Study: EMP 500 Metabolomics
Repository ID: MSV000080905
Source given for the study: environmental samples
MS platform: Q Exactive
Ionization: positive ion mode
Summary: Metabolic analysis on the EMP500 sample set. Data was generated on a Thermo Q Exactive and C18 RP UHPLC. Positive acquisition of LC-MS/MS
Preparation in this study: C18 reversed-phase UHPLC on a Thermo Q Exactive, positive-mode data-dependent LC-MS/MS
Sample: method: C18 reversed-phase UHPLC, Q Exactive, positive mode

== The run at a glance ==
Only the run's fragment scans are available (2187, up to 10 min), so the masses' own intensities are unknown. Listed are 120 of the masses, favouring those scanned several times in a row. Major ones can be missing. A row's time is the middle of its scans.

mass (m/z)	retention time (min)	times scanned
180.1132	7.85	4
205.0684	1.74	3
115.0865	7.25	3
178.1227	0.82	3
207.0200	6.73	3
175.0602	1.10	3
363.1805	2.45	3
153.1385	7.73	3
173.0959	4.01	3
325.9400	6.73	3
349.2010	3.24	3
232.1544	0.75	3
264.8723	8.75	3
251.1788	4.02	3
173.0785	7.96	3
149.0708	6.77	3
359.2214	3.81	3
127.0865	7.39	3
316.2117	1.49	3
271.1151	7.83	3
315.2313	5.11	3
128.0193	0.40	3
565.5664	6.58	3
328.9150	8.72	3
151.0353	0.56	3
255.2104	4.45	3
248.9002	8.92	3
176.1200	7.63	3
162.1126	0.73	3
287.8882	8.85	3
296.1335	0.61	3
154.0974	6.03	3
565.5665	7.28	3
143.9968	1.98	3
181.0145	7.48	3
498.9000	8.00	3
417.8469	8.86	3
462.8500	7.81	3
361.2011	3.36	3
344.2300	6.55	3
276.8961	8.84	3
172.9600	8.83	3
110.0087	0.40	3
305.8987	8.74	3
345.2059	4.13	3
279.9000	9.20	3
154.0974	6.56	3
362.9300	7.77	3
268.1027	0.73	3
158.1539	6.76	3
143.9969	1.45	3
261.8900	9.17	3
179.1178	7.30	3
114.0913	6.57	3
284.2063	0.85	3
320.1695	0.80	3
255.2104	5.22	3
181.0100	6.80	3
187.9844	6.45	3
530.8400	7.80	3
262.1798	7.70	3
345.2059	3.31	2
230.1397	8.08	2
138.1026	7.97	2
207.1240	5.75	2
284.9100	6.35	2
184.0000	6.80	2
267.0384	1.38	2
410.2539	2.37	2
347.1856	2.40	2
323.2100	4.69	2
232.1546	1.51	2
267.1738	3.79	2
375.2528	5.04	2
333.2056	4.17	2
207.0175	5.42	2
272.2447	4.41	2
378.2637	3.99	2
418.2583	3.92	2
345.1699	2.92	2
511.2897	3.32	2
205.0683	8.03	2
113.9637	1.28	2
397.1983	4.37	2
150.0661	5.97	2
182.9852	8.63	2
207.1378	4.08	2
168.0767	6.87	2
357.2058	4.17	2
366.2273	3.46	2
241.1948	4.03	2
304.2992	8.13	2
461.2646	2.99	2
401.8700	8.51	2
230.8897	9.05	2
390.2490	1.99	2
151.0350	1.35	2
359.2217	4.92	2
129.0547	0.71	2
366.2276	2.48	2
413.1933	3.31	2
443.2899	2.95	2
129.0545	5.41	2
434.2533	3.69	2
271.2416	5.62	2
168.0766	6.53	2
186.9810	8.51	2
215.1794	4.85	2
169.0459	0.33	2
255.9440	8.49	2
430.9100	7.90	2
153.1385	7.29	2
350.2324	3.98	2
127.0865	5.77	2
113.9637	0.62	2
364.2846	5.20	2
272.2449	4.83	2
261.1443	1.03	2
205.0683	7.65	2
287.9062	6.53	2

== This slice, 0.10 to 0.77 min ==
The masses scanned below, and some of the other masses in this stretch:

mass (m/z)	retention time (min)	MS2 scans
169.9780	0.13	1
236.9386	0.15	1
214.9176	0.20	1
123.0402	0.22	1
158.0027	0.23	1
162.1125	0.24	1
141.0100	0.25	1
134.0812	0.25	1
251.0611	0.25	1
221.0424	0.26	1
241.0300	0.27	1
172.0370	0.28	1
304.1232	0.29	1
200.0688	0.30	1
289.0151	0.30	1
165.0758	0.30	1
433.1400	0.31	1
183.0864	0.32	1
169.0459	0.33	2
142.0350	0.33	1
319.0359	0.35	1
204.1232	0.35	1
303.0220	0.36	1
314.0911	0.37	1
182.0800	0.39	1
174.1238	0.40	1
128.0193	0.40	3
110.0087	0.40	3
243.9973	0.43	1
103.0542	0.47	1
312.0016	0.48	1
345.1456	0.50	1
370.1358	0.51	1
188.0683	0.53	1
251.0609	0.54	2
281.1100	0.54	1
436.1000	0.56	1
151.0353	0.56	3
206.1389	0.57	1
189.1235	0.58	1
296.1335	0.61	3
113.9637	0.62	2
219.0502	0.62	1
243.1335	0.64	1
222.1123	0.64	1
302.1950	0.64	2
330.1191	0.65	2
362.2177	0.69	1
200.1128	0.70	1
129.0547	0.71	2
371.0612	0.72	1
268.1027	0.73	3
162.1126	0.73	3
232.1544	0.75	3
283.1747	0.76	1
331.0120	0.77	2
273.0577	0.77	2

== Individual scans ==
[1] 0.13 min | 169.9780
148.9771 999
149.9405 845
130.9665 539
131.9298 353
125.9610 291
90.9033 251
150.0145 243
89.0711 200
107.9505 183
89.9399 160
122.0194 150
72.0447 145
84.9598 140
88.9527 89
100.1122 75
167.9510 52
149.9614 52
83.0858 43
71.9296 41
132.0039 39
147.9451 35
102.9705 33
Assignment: Reads as inorganic or metal-containing ion.

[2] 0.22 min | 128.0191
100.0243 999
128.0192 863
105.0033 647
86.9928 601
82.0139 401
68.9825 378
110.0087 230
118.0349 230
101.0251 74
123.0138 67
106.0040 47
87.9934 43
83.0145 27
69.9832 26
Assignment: Probably not a sample metabolite as such: magnesium adduct ion, MgC3H6NO3+.

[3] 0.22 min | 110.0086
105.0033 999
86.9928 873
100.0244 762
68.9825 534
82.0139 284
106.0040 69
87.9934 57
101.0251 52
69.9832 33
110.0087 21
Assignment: Probably not a sample metabolite as such: magnesium adduct ion, MgC3H4NO2+.

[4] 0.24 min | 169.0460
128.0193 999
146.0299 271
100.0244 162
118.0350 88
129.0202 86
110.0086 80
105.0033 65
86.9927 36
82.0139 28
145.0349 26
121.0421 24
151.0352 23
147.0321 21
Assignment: Probably not a sample metabolite as such: magnesium adduct ion, MgC5H9N2O3+.

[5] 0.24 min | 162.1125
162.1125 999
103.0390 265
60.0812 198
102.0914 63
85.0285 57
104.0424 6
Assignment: Ion formula C7H16NO3+; adduct and structure open.
Fragment ions: 60.0812 = C3H10N+ (loss of C4H6O3); 85.0285 = C4H5O2+; 102.0914 = C5H12NO+ (loss of C2H4O2); 103.0390 = C4H7O3+ (loss of C3H9N); 162.1125 = C7H16NO3+ (precursor)

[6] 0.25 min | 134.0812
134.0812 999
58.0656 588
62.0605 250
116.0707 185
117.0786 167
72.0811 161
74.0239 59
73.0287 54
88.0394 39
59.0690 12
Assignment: Ion formula C5H12NO3+; adduct and structure open.
Fragment ions: 58.0656 = C3H8N+ (loss of C2H4O3); 62.0605 = C2H8NO+ (loss of C3H4O2); 72.0811 = C4H10N+ (loss of CH2O3); 73.0287 = C3H5O2+ (loss of C2H7NO); 74.0239 = C2H4NO2+ (loss of C3H8O); 88.0394 = C3H6NO2+ (loss of C2H6O); 116.0707 = C5H10NO2+ (loss of H2O); 134.0812 = C5H12NO3+ (precursor)

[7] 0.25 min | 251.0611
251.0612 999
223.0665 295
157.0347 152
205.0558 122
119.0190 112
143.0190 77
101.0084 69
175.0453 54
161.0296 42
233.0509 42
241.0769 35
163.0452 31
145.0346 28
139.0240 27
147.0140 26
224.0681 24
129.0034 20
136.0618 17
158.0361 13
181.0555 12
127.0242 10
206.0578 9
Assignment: Neutral losses: H2O to 233.0509, CO to 223.0665, CH2O2 to 205.0558, C5H8O4 to 119.0190.

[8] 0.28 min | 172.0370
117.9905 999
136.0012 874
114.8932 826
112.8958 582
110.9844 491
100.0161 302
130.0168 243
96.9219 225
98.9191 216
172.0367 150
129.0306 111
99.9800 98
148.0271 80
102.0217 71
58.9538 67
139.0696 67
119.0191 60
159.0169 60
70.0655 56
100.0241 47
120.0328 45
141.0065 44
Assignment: Ion formula C5H11KNO3+; adduct and structure open. Another ion of the same compound would help confirm this. Much of the strong signal is not assigned to this ion.

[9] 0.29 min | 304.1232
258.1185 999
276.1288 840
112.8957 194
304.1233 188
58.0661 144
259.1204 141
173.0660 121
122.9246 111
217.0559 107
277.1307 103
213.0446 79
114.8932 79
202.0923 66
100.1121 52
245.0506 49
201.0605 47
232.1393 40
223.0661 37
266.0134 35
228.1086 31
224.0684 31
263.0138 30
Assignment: Neutral losses: CO to 276.1288, CH2O2 to 258.1185. Low-mass fragments fit 100.1121 C6H14N+.

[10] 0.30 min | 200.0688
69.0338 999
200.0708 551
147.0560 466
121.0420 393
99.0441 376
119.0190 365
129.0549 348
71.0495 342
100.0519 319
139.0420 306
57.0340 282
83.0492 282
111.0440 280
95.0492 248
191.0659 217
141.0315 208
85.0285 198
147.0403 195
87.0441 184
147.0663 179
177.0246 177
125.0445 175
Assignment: Tentative composition C12H10NO2+.

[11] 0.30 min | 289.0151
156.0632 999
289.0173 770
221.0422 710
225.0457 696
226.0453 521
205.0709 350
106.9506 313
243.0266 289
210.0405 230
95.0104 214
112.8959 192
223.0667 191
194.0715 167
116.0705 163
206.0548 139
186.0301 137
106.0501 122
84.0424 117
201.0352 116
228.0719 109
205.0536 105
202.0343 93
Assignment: Not annotated.

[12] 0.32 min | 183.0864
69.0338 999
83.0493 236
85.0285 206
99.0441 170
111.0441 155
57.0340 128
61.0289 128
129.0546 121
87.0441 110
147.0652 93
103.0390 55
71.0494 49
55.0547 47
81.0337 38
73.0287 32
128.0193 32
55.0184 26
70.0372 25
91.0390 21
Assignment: Formula C6H14O6, ion [M+H]+. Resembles Mannitol (OCC(O)C(O)C(O)C(O)CO) but not peak for peak; possibly an isomer. No standard was run, so an isomer is possible. Compound class: Organic oxygen compounds / Organooxygen compounds.
Fragment ions: 55.0184 = C3H3O+; 55.0547 = C4H7+; 57.0340 = C3H5O+; 61.0289 = C2H5O2+ (loss of C4H10O4); 69.0338 = C4H5O+; 71.0494 = C4H7O+; 73.0287 = C3H5O2+; 81.0337 = C5H5O+; 83.0493 = C5H7O+; 85.0285 = C4H5O2+; 87.0441 = C4H7O2+; 91.0390 = C3H7O3+ (loss of C3H8O3); 99.0441 = C5H7O2+; 103.0390 = C4H7O3+; 111.0441 = C6H7O2+; 129.0546 = C6H9O3+ (loss of 3 H2O); 147.0652 = C6H11O4+ (loss of 2 H2O)

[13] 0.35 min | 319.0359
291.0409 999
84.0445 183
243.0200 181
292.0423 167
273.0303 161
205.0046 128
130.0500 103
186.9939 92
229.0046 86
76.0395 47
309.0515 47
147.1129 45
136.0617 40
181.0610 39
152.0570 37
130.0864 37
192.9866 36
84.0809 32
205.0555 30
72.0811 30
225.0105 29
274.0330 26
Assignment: Ranked ion formulas (unconfirmed): C12H12N2NaO5S+, score 0.12; C7H16N2O8PS+, score 0.12. Neutral losses: CO to 291.0409, CH2O2 to 273.0303. Low-mass fragments fit 130.0500 C5H8NO3+, 84.0445 C4H6NO+.

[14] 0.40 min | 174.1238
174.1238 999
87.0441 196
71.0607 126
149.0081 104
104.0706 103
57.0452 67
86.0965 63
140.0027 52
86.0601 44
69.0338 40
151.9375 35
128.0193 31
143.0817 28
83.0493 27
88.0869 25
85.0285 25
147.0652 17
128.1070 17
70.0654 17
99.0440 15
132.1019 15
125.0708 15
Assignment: Tentative composition C7H16N3O2+. Likely class: Carboxylic acids and derivatives.
Candidates for C7H15N3O2 [M+H]+, with the chance of each: 4-[[amino(dimethylamino)methylidene]amino]butanoic acid, CN(C)C(N)=NCCCC(=O)O (14%); none of these (86%)
Fragment ions: 57.0452 = C2H5N2+ (loss of C5H11NO2); 69.0338 = C4H5O+ (loss of C3H11N3O); 70.0654 = C4H8N+ (loss of C3H8N2O2); 71.0607 = C3H7N2+ (loss of C4H9NO2); 83.0493 = C5H7O+ (loss of C2H9N3O); 85.0285 = C4H5O2+ (loss of C3H11N3); 86.0601 = C4H8NO+ (loss of C3H8N2O); 86.0965 = C5H12N+ (loss of C2H4N2O2); 87.0441 = C4H7O2+ (loss of C3H9N3); 88.0869 = C3H10N3+ (loss of C4H6O2); 99.0440 = C5H7O2+ (loss of C2H9N3); 104.0706 = C4H10NO2+ (loss of C3H6N2); 125.0708 = C6H9N2O+; 132.1019 = C6H14NO2+ (loss of CH2N2); 143.0817 = C6H11N2O2+ (loss of CH5N); 174.1238 = C7H16N3O2+ (precursor)

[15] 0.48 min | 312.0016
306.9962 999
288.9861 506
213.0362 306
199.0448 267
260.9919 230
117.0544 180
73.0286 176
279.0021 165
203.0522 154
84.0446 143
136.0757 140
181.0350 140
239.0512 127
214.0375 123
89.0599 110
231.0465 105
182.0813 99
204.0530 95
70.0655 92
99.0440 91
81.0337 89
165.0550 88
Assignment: Low-mass fragments fit 117.0544 C5H9O3+, 89.0599 C4H9O2+, 84.0446 C4H6NO+, 81.0337 C5H5O+, 73.0286 C3H5O2+, 70.0655 C4H8N+.

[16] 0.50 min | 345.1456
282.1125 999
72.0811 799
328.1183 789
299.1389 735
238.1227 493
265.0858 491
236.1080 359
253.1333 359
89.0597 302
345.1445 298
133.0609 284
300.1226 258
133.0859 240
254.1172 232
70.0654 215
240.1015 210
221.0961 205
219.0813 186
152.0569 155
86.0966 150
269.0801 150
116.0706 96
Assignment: Tentative composition C18H21N2O5+. The call may need more than this one scan.
Candidates for C18H20N2O5 [M+H]+, with the chance of each: Tyr-Tyr, NC(Cc1ccc(O)cc1)C(=O)NC(Cc1ccc(O)cc1)C(=O)O (46%); none of these (54%)
Fragment ions: 70.0654 = C4H8N+; 72.0811 = C4H10N+; 86.0966 = C5H12N+; 116.0706 = C5H10NO2+; 133.0609 = C4H9N2O3+; 219.0813 = C16H11O+; 221.0961 = C16H13O+ (loss of C2H8N2O4); 236.1080 = C16H14NO+ (loss of C2H7NO4); 238.1227 = C16H16NO+ (loss of C2H5NO4); 240.1015 = C15H14NO2+ (loss of C3H7NO3); 253.1333 = C16H17N2O+ (loss of C2H4O4); 254.1172 = C16H16NO2+ (loss of C2H5NO3); 265.0858 = C17H13O3+; 269.0801 = C16H13O4+ (loss of C2H8N2O); 282.1125 = C17H16NO3+ (loss of CH5NO2); 299.1389 = C17H19N2O3+ (loss of CH2O2); 300.1226 = C17H18NO4+ (loss of CH3NO); 328.1183 = C18H18NO5+ (loss of NH3); 345.1445 = C18H21N2O5+ (precursor)

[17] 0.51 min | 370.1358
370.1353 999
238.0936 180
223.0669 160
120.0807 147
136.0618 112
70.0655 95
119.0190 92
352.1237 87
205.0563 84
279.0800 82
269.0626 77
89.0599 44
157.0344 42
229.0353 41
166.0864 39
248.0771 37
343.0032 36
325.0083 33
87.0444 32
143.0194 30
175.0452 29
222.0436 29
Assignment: Tentative composition C14H20N5O7+. This scan alone may not settle the call.
Fragment ions: 70.0655 = C4H8N+; 87.0444 = C4H7O2+; 89.0599 = C4H9O2+; 120.0807 = C8H10N+; 136.0618 = C5H6N5+; 166.0864 = C9H12NO2+; 175.0452 = C4H7N4O4+ (loss of C10H13NO3); 205.0563 = C5H9N4O5+ (loss of C9H11NO2); 223.0669 = C5H11N4O6+ (loss of C9H9NO); 229.0353 = C9H9O7+ (loss of C5H11N5); 238.0936 = C9H12N5O3+ (loss of C5H8O4); 279.0800 = C7H13N5O7+•; 352.1237 = C14H18N5O6+ (loss of H2O); 370.1353 = C14H20N5O7+ (precursor)

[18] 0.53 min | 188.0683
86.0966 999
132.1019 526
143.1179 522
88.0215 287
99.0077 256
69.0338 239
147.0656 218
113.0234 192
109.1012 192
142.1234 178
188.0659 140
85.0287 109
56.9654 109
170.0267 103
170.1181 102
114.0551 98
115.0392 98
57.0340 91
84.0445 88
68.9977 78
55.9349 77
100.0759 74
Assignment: Low-mass fragments fit 115.0392 C5H7O3+, 114.0551 C5H8NO2+, 113.0234 C5H5O3+, 100.0759 C5H10NO+, 99.0077 C4H3O3+, 85.0287 C4H5O2+, 84.0445 C4H6NO+, 69.0338 C4H5O+, 57.0340 C3H5O+.

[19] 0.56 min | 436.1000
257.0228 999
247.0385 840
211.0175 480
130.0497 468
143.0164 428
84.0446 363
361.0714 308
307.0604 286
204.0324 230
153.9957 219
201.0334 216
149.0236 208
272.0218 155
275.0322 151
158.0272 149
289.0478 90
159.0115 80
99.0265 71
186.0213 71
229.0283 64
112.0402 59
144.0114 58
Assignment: Tentative composition C15H22N3O10S+.
Fragment ions: 84.0446 = C4H6NO+; 99.0265 = C5H7S+; 112.0402 = C5H6NO2+; 130.0497 = C5H8NO3+; 143.0164 = C6H7O2S+; 144.0114 = C5H6NO2S+; 149.0236 = C8H5O3+; 153.9957 = C6H4NO2S+; 158.0272 = C6H8NO2S+; 159.0115 = C6H7O3S+; 204.0324 = C7H10NO4S+; 211.0175 = C8H7N2O3S+; 229.0283 = C8H9N2O4S+; 247.0385 = C8H11N2O5S+ (loss of C7H11NO5); 257.0228 = C9H9N2O5S+ (loss of C6H13NO5); 272.0218 = C10H10NO6S+ (loss of C5H12N2O4); 275.0322 = C9H11N2O6S+ (loss of C6H11NO4); 289.0478 = C10H13N2O6S+ (loss of C5H9NO4); 307.0604 = C10H15N2O7S+ (loss of C5H7NO3); 361.0714 = C13H17N2O8S+ (loss of C2H5NO2)

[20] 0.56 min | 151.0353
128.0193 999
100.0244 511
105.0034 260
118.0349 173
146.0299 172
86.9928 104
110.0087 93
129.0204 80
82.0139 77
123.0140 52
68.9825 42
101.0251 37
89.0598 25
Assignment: Probably not a sample metabolite as such: magnesium adduct ion, MgC5H7N2O2+.

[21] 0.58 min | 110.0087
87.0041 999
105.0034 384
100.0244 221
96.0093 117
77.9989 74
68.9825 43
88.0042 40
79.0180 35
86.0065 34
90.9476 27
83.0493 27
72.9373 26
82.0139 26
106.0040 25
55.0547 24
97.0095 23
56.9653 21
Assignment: Probably not a sample metabolite as such: magnesium adduct ion, MgC3H4NO2+.

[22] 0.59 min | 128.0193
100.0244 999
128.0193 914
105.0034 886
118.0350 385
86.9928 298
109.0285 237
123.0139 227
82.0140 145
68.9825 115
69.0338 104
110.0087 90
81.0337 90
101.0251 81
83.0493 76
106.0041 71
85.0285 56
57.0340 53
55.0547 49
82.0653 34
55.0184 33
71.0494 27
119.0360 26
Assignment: Probably not a sample metabolite as such: magnesium adduct ion, MgC3H6NO3+.

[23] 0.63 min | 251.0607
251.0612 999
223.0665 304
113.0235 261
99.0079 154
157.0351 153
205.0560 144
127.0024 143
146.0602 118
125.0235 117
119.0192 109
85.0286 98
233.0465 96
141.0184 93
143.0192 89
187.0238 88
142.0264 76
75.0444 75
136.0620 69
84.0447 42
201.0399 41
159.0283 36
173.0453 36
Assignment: Neutral losses: CO to 223.0665, CH2O2 to 205.0560, C5H8O4 to 119.0192. Low-mass fragments fit 84.0447 C4H6NO+, 75.0444 C3H7O2+.

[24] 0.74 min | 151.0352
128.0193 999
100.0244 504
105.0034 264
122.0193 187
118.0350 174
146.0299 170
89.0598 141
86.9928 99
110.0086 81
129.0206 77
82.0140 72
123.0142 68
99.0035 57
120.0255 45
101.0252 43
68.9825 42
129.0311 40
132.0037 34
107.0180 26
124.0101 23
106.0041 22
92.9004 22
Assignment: Probably not a sample metabolite as such: magnesium adduct ion, MgC5H7N2O2+.

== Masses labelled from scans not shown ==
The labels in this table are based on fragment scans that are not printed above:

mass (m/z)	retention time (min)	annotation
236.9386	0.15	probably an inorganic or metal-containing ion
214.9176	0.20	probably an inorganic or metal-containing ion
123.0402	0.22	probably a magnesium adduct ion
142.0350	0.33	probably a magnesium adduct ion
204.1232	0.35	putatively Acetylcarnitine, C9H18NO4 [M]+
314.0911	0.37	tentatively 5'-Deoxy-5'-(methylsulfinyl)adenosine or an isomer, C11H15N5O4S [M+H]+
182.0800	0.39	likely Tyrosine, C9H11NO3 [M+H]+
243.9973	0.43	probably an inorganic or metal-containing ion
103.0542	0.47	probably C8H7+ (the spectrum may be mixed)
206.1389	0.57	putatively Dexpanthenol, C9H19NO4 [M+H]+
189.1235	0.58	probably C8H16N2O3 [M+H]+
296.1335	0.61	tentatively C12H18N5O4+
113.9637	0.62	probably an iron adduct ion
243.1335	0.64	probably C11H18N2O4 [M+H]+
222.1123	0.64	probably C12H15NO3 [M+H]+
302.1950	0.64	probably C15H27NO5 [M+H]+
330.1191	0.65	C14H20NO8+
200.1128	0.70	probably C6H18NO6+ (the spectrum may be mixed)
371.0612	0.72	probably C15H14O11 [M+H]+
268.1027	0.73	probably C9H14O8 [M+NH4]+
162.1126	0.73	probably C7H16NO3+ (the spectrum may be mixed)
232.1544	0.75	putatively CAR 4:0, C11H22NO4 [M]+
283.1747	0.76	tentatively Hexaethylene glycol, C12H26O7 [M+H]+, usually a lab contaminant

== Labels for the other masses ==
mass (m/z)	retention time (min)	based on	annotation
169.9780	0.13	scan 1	probably an inorganic or metal-containing ion
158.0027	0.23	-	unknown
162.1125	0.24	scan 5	C7H16NO3+
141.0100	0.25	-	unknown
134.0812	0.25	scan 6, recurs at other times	C5H12NO3+ (perhaps background, or a peak's tail)
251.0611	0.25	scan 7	unknown
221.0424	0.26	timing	probably [M+K]+ of the molecule that gives 183.0864 (tentatively Mannitol or an isomer)
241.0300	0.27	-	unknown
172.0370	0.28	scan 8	probably C5H11KNO3+ (the spectrum may be mixed)
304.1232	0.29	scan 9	unknown
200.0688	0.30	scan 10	tentatively C12H10NO2+
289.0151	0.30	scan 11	unknown
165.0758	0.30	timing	probably [M+H-H2O]+ of the molecule that gives 183.0864 (tentatively Mannitol or an isomer)
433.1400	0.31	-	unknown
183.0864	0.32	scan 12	tentatively Mannitol or an isomer, C6H14O6 [M+H]+
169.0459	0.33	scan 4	probably a magnesium adduct ion
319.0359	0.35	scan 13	unknown
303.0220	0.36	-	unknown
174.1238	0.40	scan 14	tentatively C7H16N3O2+
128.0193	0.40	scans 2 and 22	probably a magnesium adduct ion
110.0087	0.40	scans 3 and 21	probably a magnesium adduct ion
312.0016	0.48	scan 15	unknown
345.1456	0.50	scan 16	tentatively C18H21N2O5+
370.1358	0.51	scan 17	tentatively C14H20N5O7+
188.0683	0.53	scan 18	unknown
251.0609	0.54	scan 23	unknown
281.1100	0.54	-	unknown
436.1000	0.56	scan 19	tentatively C15H22N3O10S+
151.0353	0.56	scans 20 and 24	probably a magnesium adduct ion
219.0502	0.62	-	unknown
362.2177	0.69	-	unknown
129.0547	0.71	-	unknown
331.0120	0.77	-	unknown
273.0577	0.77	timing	probably [M+Na]+ of the molecule that gives 268.1027 (C9H14O8)

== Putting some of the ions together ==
- At 0.32 min, 3 masses probably come from one molecule, tentatively Mannitol or an isomer (C6H14O6): 183.0864 [M+H]+, 221.0424 [M+K]+ and 165.0758 [M+H-H2O]+.
- At 0.73 min, 2 masses probably come from one molecule, C9H14O8: 268.1027 [M+NH4]+ and 273.0577 [M+Na]+.